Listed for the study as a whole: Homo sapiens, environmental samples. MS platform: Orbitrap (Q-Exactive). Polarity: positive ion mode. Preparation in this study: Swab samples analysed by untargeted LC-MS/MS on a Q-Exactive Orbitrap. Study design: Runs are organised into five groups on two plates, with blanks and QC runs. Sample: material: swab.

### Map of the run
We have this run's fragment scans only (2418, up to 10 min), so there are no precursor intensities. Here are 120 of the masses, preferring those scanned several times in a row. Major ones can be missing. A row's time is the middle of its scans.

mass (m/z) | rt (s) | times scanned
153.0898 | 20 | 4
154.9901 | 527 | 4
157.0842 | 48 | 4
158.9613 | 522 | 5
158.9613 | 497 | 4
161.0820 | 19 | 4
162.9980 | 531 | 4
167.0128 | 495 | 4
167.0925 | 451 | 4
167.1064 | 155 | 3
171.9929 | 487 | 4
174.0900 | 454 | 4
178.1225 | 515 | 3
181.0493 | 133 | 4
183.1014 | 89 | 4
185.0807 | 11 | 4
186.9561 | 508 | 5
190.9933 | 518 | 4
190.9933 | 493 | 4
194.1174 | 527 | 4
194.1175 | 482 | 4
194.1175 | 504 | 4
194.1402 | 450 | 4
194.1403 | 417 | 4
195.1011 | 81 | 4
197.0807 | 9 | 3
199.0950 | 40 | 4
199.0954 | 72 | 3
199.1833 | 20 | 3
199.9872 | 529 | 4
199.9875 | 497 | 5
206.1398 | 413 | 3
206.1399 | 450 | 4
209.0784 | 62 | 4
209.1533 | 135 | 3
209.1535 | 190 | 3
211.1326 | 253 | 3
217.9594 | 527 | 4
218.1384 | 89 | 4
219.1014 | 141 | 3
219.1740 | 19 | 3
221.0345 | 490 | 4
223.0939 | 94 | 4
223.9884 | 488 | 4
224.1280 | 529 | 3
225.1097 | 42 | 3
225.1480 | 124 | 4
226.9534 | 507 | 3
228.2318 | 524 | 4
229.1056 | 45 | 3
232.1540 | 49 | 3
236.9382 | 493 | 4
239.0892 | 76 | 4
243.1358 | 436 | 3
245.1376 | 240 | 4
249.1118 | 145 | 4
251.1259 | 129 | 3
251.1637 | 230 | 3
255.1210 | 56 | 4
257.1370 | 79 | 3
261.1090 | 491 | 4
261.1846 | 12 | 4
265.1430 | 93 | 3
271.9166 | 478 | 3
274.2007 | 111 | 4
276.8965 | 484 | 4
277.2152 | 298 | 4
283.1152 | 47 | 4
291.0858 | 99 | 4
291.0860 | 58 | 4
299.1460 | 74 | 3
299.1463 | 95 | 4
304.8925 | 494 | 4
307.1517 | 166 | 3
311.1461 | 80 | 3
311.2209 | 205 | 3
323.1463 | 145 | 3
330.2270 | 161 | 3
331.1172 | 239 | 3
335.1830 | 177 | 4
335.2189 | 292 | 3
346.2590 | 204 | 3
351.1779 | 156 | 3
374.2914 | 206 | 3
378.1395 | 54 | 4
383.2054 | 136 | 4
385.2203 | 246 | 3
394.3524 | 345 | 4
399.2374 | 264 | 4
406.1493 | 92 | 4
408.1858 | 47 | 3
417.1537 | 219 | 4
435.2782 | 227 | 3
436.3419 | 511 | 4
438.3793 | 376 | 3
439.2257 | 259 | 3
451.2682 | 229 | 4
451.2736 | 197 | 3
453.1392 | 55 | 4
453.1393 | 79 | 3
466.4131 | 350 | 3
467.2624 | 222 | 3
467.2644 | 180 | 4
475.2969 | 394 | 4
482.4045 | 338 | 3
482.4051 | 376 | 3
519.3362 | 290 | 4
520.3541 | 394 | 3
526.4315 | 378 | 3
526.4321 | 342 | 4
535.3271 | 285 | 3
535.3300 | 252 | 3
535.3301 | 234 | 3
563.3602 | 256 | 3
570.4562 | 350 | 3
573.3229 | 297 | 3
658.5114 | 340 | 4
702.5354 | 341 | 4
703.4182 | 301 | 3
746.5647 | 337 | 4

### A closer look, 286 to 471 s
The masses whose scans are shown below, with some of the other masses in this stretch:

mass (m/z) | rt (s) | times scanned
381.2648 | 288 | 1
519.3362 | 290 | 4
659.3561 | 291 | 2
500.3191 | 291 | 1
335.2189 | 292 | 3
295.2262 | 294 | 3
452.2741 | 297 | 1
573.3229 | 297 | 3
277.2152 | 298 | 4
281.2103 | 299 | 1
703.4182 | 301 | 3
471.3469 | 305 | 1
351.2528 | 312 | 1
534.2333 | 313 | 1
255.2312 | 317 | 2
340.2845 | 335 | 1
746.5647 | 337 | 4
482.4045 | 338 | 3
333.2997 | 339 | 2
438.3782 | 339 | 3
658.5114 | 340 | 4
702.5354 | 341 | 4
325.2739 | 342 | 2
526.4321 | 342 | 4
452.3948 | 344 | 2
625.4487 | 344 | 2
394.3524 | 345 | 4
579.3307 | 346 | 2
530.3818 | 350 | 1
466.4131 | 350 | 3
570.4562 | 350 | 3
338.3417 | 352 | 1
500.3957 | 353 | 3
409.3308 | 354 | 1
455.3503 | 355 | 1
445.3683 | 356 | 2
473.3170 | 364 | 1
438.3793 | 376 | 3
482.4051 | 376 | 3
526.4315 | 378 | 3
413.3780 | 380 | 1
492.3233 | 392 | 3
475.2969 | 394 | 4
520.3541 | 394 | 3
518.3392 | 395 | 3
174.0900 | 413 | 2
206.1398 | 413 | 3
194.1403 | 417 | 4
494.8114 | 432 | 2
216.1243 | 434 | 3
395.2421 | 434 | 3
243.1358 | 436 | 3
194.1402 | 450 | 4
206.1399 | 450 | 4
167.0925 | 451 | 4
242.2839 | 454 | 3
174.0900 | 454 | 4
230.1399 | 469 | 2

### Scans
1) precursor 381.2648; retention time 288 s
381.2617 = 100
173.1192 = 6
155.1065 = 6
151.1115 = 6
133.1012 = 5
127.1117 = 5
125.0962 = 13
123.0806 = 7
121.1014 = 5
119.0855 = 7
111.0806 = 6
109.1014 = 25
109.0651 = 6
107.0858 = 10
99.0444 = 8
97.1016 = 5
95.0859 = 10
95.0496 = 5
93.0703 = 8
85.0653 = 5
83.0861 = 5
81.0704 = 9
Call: Level 3: related to the [M+H]+ ion of Sterebin A, CC(=O)C=CC1C(C)(O)C(O)C(O)C2C(C)(C)CCCC21C, with +C4H6O (+70.0419 Da). So [M+H]+ of C22H36O5. The formula is firmer than the structure.
Assigned peaks: 81.0704 C6H9+; 83.0861 C6H11+; 85.0653 C5H9O+; 93.0703 C7H9+; 95.0496 C6H7O+; 95.0859 C7H11+; 97.1016 C7H13+; 99.0444 C5H7O2+; 107.0858 C8H11+; 109.0651 C7H9O+; 109.1014 C8H13+; 111.0806 C7H11O+; 119.0855 C9H11+; 127.1117 C8H15O+; 151.1115 C10H15O+; 155.1065 C9H15O2+; 381.2617 C22H37O5+ (precursor)

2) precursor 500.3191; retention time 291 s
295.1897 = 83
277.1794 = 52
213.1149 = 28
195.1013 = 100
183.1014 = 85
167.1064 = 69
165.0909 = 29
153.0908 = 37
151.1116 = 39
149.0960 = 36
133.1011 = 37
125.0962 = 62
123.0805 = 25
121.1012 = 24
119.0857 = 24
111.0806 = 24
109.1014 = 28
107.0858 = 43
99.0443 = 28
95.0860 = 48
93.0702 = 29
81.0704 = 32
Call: Ion formula C26H46NO8+; adduct and structure open. (p = 0.98).
Assigned peaks: 81.0704 C6H9+; 93.0702 C7H9+; 95.0860 C7H11+; 99.0443 C5H7O2+; 107.0858 C8H11+; 109.1014 C8H13+; 111.0806 C7H11O+; 119.0857 C9H11+; 151.1116 C10H15O+; 165.0909 C10H13O2+; 167.1064 C10H15O2+; 183.1014 C10H15O3+; 195.1013 C11H15O3+; 213.1149 C14H15NO+•; 277.1794 C17H25O3+; 295.1897 C17H27O4+

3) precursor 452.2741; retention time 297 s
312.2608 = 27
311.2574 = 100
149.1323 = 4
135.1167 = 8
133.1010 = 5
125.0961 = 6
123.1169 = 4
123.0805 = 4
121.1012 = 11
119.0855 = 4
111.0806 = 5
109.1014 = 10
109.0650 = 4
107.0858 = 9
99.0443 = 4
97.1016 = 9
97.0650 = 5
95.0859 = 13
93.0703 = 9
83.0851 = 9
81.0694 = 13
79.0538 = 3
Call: Fragments are those of a lysophosphatidylethanolamine. Mass fits LPE 16:1, C21H42NO7P, as [M+H]+.
Assigned peaks: 81.0694 C6H9+; 83.0851 C6H11+; 93.0703 C7H9+; 95.0859 C7H11+; 97.0650 C6H9O+; 97.1016 C7H13+; 107.0858 C8H11+; 109.0650 C7H9O+; 109.1014 C8H13+; 111.0806 C7H11O+; 123.1169 C9H15+; 135.1167 C10H15+; 149.1323 C11H17+; 311.2574 C19H35O3+

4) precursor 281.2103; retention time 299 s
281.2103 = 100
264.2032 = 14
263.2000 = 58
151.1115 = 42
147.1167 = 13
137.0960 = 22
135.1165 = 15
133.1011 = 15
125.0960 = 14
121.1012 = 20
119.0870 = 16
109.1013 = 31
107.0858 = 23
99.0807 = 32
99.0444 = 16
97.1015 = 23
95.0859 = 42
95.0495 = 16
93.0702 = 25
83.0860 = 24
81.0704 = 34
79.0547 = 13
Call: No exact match. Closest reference: FA 18:3;O2 ([M+H-H2O]+ 293.2111), shifted by -12.0000 (-C). That gives C17H29O3+. The link is tentative.
Assigned peaks: 79.0547 C6H7+; 81.0704 C6H9+; 83.0860 C6H11+; 93.0702 C7H9+; 95.0495 C6H7O+; 95.0859 C7H11+; 97.1015 C7H13+; 99.0807 C6H11O+; 107.0858 C8H11+; 109.1013 C8H13+; 135.1165 C10H15+; 137.0960 C9H13O+; 147.1167 C11H15+; 151.1115 C10H15O+; 263.2000 C17H27O2+ (H2O lost); 281.2103 C17H29O3+ (precursor)

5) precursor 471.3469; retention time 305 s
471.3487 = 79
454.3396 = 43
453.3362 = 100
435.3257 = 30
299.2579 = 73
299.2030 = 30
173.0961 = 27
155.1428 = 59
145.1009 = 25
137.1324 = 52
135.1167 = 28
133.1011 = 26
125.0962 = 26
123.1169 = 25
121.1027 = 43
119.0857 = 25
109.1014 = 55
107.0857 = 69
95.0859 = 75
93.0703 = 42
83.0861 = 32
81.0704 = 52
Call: Ion formula C30H47O4+; adduct and structure open. (p = 1.00).
Assigned peaks: 81.0704 C6H9+; 83.0861 C6H11+; 93.0703 C7H9+; 95.0859 C7H11+; 107.0857 C8H11+; 109.1014 C8H13+; 119.0857 C9H11+; 123.1169 C9H15+; 135.1167 C10H15+; 137.1324 C10H17+; 145.1009 C11H13+; 155.1428 C10H19O+; 173.0961 C12H13O+; 299.2579 C18H35O3+; 435.3257 C30H43O2+ (2 H2O lost); 453.3362 C30H45O3+ (H2O lost); 471.3487 C30H47O4+ (precursor)

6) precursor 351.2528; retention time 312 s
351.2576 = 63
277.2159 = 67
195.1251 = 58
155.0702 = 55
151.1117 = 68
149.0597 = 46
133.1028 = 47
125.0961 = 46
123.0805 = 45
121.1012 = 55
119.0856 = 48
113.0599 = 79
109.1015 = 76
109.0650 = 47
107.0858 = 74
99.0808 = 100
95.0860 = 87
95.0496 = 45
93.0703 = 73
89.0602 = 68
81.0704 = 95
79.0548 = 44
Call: C21H35O4+; most likely C21H34O4 as [M+H]+. No structure assigned. (p = 0.92).
Assigned peaks: 79.0548 C6H7+; 81.0704 C6H9+; 93.0703 C7H9+; 95.0496 C6H7O+; 95.0860 C7H11+; 99.0808 C6H11O+; 107.0858 C8H11+; 109.0650 C7H9O+; 109.1015 C8H13+; 113.0599 C6H9O2+; 119.0856 C9H11+; 149.0597 C9H9O2+; 151.1117 C10H15O+; 155.0702 C8H11O3+; 277.2159 C18H29O2+ (C3H6O2 lost)

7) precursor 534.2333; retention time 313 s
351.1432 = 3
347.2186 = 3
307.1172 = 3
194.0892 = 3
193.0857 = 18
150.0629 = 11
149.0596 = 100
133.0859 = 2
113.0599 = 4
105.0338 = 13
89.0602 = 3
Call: C27H36NO10+; most likely C27H32O10 as [M+NH4]+. No structure assigned. (p = 0.92). Likely class: Benzene and substituted derivatives.
Assigned peaks: 105.0338 C7H5O+; 113.0599 C6H9O2+; 149.0596 C9H9O2+; 193.0857 C11H13O3+
Structure candidates for C27H32O10 [M+NH4]+, most likely first: O=C(CCCC(=O)OCCOCCOC(=O)c1ccccc1)OCCOCCOC(=O)c1ccccc1 (in silico), p=0.17; CC(CC(=O)OCCOCCOC(=O)c1ccccc1)C(=O)OCCOCCOC(=O)c1ccccc1 (in silico), p=0.03; something else, p=0.80

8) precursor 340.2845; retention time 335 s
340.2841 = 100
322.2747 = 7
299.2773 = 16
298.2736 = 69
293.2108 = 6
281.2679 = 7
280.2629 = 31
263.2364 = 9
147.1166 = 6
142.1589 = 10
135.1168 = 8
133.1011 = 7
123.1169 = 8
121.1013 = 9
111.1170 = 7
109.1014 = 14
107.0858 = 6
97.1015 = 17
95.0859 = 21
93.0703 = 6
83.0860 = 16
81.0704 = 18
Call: Ion formula C20H38NO3+; adduct and structure open. (p = 1.00).
Assigned peaks: 81.0704 C6H9+; 83.0860 C6H11+; 93.0703 C7H9+; 95.0859 C7H11+; 97.1015 C7H13+; 107.0858 C8H11+; 109.1014 C8H13+; 111.1170 C8H15+; 123.1169 C9H15+; 135.1168 C10H15+; 142.1589 C9H20N+; 147.1166 C11H15+; 263.2364 C18H31O+ (C2H7NO2 lost); 280.2629 C18H34NO+ (C2H4O2 lost); 298.2736 C18H36NO2+ (C2H2O lost); 322.2747 C20H36NO2+ (H2O lost); 340.2841 C20H38NO3+ (precursor)

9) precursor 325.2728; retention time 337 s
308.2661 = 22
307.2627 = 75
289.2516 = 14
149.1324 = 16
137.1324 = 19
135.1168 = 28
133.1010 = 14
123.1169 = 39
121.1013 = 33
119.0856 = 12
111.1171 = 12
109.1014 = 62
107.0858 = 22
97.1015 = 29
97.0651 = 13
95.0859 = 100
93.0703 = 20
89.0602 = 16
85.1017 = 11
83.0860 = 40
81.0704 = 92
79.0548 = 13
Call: Ion formula C20H37O3+; adduct and structure open. (p = 0.96).
Assigned peaks: 79.0548 C6H7+; 81.0704 C6H9+; 83.0860 C6H11+; 85.1017 C6H13+; 93.0703 C7H9+; 95.0859 C7H11+; 97.0651 C6H9O+; 97.1015 C7H13+; 107.0858 C8H11+; 109.1014 C8H13+; 111.1171 C8H15+; 119.0856 C9H11+; 123.1169 C9H15+; 135.1168 C10H15+; 137.1324 C10H17+; 149.1324 C11H17+; 289.2516 C20H33O+ (2 H2O lost); 307.2627 C20H35O2+ (H2O lost)

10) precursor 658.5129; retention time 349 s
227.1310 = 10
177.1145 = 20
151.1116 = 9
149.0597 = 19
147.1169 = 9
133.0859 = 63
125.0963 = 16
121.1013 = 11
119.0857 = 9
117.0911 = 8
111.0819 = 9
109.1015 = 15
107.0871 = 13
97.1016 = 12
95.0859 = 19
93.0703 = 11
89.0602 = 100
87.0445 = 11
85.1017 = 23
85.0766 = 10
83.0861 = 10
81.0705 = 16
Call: Best ion formula, uncertain: C33H72NO11+. (p = 0.56).
Assigned peaks: 81.0705 C6H9+; 83.0861 C6H11+; 85.1017 C6H13+; 87.0445 C4H7O2+; 89.0602 C4H9O2+; 93.0703 C7H9+; 95.0859 C7H11+; 97.1016 C7H13+; 109.1015 C8H13+; 117.0911 C6H13O2+; 119.0857 C9H11+; 147.1169 C11H15+; 149.0597 C9H9O2+; 151.1116 C10H15O+; 177.1145 C11H15NO+•; 227.1310 C15H17NO+•

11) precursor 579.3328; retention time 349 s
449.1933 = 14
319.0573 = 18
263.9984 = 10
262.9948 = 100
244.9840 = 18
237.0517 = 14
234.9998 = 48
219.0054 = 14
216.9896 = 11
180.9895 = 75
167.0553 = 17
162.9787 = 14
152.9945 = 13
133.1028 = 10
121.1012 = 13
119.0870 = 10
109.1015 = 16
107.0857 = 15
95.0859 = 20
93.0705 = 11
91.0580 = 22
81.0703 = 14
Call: By mass alone: 109.1015 C8H13+, 107.0857 C8H11+, 95.0859 C7H11+, 93.0705 C7H9+, 81.0703 C6H9+.

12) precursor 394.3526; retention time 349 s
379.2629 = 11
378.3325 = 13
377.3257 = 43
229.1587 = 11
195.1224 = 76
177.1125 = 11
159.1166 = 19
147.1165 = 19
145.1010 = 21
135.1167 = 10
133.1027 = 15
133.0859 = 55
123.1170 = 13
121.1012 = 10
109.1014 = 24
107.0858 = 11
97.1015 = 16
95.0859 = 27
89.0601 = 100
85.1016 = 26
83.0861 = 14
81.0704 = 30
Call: Best ion formula, uncertain: C21H48NO5+. This scan alone may not settle the call. (p = 0.81).
Assigned peaks: 81.0704 C6H9+; 83.0861 C6H11+; 85.1016 C6H13+; 95.0859 C7H11+; 97.1015 C7H13+; 107.0858 C8H11+; 109.1014 C8H13+; 123.1170 C9H15+; 135.1167 C10H15+; 145.1010 C11H13+; 147.1165 C11H15+; 159.1166 C12H15+; 195.1224 C8H19O5+; 377.3257 C21H45O5+ (NH3 lost)
Structure candidates for C21H44O5 [M+NH4]+, most likely first: 2-[2-[2-(2-tridecoxyethoxy)ethoxy]ethoxy]ethanol, CCCCCCCCCCCCCOCCOCCOCCOCCO, p=0.15; something else, p=0.85

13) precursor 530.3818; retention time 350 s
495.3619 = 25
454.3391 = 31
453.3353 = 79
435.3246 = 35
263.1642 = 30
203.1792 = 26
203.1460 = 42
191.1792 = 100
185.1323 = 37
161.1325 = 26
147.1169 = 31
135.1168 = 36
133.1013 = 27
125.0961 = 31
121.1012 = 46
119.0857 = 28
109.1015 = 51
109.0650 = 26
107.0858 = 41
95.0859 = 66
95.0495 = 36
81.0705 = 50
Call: C32H52NO5+; most likely C32H48O5 as [M+NH4]+. No structure assigned. (p = 0.94).
Assigned peaks: 81.0705 C6H9+; 95.0495 C6H7O+; 95.0859 C7H11+; 107.0858 C8H11+; 109.0650 C7H9O+; 109.1015 C8H13+; 119.0857 C9H11+; 135.1168 C10H15+; 147.1169 C11H15+; 161.1325 C12H17+; 185.1323 C14H17+; 191.1792 C14H23+; 203.1792 C15H23+; 263.1642 C16H23O3+; 435.3246 C30H43O2+; 453.3353 C30H45O3+ (C2H7NO2 lost)

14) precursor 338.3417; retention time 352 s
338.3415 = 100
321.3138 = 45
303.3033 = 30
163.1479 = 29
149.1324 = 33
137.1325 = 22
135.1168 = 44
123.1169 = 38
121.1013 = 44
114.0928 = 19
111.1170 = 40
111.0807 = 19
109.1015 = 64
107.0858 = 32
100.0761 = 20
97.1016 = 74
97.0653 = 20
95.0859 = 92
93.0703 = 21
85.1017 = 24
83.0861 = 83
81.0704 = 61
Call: Lipid FA 22:1 amide (C22H43NO, [M+H]+), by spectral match. Double-bond position and branching are not determined. Compound class: fatty acid amide.
Assigned peaks: 81.0704 C6H9+; 83.0861 C6H11+; 85.1017 C6H13+; 93.0703 C7H9+; 95.0859 C7H11+; 97.0653 C6H9O+; 97.1016 C7H13+; 100.0761 C5H10NO+; 107.0858 C8H11+; 109.1015 C8H13+; 111.0807 C7H11O+; 111.1170 C8H15+; 123.1169 C9H15+; 135.1168 C10H15+; 137.1325 C10H17+; 149.1324 C11H17+; 163.1479 C12H19+; 303.3033 C22H39+ (H2O + NH3 lost); 321.3138 C22H41O+ (NH3 lost); 338.3415 C22H44NO+ (precursor)

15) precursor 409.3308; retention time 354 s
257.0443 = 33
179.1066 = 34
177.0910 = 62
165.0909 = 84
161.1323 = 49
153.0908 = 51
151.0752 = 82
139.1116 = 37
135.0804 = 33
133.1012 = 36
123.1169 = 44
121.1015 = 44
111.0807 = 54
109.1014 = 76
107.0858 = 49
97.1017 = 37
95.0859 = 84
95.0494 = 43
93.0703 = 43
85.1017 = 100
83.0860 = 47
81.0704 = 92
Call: Best ion formula, uncertain: C25H45O4+. (p = 0.81).
Assigned peaks: 81.0704 C6H9+; 83.0860 C6H11+; 85.1017 C6H13+; 93.0703 C7H9+; 95.0494 C6H7O+; 95.0859 C7H11+; 97.1017 C7H13+; 107.0858 C8H11+; 109.1014 C8H13+; 111.0807 C7H11O+; 123.1169 C9H15+; 139.1116 C9H15O+; 151.0752 C9H11O2+; 161.1323 C12H17+; 165.0909 C10H13O2+; 177.0910 C11H13O2+; 179.1066 C11H15O2+

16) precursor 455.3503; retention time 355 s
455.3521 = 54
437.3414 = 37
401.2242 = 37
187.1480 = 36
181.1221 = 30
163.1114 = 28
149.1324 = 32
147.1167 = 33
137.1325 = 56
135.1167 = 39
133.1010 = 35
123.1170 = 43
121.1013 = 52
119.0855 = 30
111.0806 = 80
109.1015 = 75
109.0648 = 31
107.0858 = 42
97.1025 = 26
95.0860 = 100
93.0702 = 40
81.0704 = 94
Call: C30H47O3+; most likely C30H46O3 as [M+H]+. No structure assigned. (p = 0.82). Likely class: Prenol lipids.
Assigned peaks: 81.0704 C6H9+; 93.0702 C7H9+; 95.0860 C7H11+; 107.0858 C8H11+; 109.0648 C7H9O+; 109.1015 C8H13+; 111.0806 C7H11O+; 119.0855 C9H11+; 123.1170 C9H15+; 135.1167 C10H15+; 137.1325 C10H17+; 147.1167 C11H15+; 149.1324 C11H17+; 163.1114 C11H15O+; 181.1221 C11H17O2+; 187.1480 C14H19+; 437.3414 C30H45O2+ (H2O lost); 455.3521 C30H47O3+ (precursor)

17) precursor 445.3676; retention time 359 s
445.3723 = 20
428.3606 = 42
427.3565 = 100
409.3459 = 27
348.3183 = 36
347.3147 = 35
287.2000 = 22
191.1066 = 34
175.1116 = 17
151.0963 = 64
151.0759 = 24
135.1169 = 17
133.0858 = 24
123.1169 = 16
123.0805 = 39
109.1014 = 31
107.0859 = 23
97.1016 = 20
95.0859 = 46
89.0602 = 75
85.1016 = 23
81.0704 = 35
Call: Ion formula C29H49O3+; adduct and structure open. (p = 0.94).
Assigned peaks: 81.0704 C6H9+; 85.1016 C6H13+; 95.0859 C7H11+; 97.1016 C7H13+; 107.0859 C8H11+; 109.1014 C8H13+; 123.1169 C9H15+; 135.1169 C10H15+; 151.0759 C9H11O2+; 175.1116 C12H15O+; 191.1066 C12H15O2+; 287.2000 C19H27O2+; 409.3459 C29H45O+ (2 H2O lost); 427.3565 C29H47O2+ (H2O lost); 445.3723 C29H49O3+ (precursor)

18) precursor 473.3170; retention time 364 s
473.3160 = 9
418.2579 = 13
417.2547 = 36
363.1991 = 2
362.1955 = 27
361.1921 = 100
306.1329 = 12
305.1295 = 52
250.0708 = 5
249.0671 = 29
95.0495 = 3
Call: C29H46O3P+; most likely C29H45O3P as [M+H]+. No structure assigned. (p = 0.94). Likely class: Benzene and substituted derivatives.
Assigned peaks: 249.0671 C13H14O3P+; 305.1295 C17H22O3P+; 361.1921 C21H30O3P+; 417.2547 C25H38O3P+ (C4H8 lost); 473.3160 C29H46O3P+ (precursor)
Structure candidates for C29H45O3P [M+H]+, most likely first: CC(C)(C)c1ccc(OP(C)(=O)Oc2ccc(C(C)(C)C)cc2C(C)(C)C)c(C(C)(C)C)c1, p=0.25; bis(2,4-ditert-butylphenyl) methyl phosphite, COP(Oc1ccc(C(C)(C)C)cc1C(C)(C)C)Oc1ccc(C(C)(C)C)cc1C(C)(C)C, p=0.14; Cc1cc(C(C)(C)C)c(OP(O)Oc2ccc(C(C)(C)C)cc2C(C)(C)C)c(C(C)(C)C)c1, p=0.11; something else, p=0.50

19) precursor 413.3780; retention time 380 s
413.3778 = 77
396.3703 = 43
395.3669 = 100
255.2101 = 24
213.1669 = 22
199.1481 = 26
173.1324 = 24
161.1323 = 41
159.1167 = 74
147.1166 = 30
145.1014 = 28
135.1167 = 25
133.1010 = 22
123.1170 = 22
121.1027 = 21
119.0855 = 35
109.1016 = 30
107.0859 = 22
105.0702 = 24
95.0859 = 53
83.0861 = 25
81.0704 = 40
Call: Ion formula C29H49O+; adduct and structure open. (p = 1.00). Likely class: Steroids and steroid derivatives.
Assigned peaks: 81.0704 C6H9+; 83.0861 C6H11+; 95.0859 C7H11+; 105.0702 C8H9+; 107.0859 C8H11+; 109.1016 C8H13+; 119.0855 C9H11+; 123.1170 C9H15+; 135.1167 C10H15+; 145.1014 C11H13+; 147.1166 C11H15+; 159.1167 C12H15+; 161.1323 C12H17+; 173.1324 C13H17+; 199.1481 C15H19+; 255.2101 C19H27+; 395.3669 C29H47+ (H2O lost); 413.3778 C29H49O+ (precursor)

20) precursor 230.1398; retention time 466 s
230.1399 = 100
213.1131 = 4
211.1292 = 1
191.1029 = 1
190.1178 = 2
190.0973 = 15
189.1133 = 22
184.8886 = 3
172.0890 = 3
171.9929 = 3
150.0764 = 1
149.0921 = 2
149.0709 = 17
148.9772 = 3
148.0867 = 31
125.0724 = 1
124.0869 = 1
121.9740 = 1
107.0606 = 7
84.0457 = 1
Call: Ion formula C12H16N5+; adduct and structure open. (p = 0.94).
Assigned peaks: 107.0606 C6H7N2+; 148.0867 C8H10N3+ (C4H6N2 lost); 189.1133 C10H13N4+ (C2H3N lost); 213.1131 C12H13N4+ (NH3 lost); 230.1399 C12H16N5+ (precursor)

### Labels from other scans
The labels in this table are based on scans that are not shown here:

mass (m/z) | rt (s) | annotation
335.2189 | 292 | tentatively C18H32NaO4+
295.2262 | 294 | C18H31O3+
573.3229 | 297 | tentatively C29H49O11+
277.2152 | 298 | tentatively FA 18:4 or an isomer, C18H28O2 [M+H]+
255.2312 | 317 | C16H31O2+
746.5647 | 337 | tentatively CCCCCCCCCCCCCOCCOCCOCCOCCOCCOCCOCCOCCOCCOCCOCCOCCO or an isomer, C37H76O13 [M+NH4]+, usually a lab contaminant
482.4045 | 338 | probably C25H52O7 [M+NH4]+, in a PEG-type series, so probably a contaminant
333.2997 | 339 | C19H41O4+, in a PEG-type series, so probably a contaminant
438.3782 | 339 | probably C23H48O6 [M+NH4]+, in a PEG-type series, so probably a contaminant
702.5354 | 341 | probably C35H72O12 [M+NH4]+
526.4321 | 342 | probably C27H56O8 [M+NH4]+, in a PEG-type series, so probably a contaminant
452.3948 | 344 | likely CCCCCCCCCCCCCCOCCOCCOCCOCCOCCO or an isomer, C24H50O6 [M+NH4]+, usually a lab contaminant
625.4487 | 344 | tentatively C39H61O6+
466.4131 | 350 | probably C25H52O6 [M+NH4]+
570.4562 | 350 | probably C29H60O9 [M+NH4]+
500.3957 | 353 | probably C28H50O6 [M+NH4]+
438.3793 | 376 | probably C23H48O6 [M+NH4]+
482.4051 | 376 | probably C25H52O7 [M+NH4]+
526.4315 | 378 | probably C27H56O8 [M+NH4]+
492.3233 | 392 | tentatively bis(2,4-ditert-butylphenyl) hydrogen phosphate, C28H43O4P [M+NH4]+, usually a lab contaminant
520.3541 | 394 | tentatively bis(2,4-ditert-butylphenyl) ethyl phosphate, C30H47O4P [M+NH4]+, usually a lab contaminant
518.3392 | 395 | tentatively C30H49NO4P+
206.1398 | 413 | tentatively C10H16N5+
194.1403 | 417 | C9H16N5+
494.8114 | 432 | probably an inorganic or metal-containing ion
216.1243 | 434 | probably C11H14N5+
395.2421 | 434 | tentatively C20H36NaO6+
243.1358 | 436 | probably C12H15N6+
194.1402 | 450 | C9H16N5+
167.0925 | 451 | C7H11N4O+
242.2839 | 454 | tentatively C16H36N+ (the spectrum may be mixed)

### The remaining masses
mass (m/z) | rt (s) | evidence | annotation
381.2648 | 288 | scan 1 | probably C22H36O5 [M+H]+
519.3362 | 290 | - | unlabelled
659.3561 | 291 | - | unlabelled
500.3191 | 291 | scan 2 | C26H46NO8+
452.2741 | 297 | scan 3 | LPE 16:1, C21H42NO7P [M+H]+
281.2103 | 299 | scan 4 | C17H29O3+
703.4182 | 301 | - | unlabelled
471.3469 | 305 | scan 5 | C30H47O4+
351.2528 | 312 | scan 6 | probably C21H34O4 [M+H]+
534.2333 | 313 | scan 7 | probably C27H32O10 [M+NH4]+
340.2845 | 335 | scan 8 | C20H38NO3+
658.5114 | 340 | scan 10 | tentatively C33H72NO11+
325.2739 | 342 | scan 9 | C20H37O3+
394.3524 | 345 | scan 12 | tentatively C21H48NO5+, in a PEG-type series, so probably a contaminant
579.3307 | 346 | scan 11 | unlabelled
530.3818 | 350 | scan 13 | probably C32H48O5 [M+NH4]+
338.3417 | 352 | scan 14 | putatively FA 22:1 amide, C22H43NO [M+H]+, usually a lab contaminant
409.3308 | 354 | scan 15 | tentatively C25H45O4+
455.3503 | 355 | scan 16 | probably C30H46O3 [M+H]+
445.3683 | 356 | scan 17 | C29H49O3+
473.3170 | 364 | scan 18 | probably C29H45O3P [M+H]+
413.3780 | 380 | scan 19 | C29H49O+
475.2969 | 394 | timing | probably [M+H]+ of the molecule that gives 492.3233 (C28H43O4P), usually a lab contaminant
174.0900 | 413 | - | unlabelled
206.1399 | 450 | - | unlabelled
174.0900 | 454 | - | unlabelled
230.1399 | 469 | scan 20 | C12H16N5+

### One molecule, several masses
- At 392 s, 2 masses probably come from one molecule, tentatively bis(2,4-ditert-butylphenyl) hydrogen phosphate (C28H43O4P), usually a lab contaminant: 492.3233 [M+NH4]+ and 475.2969 [M+H]+.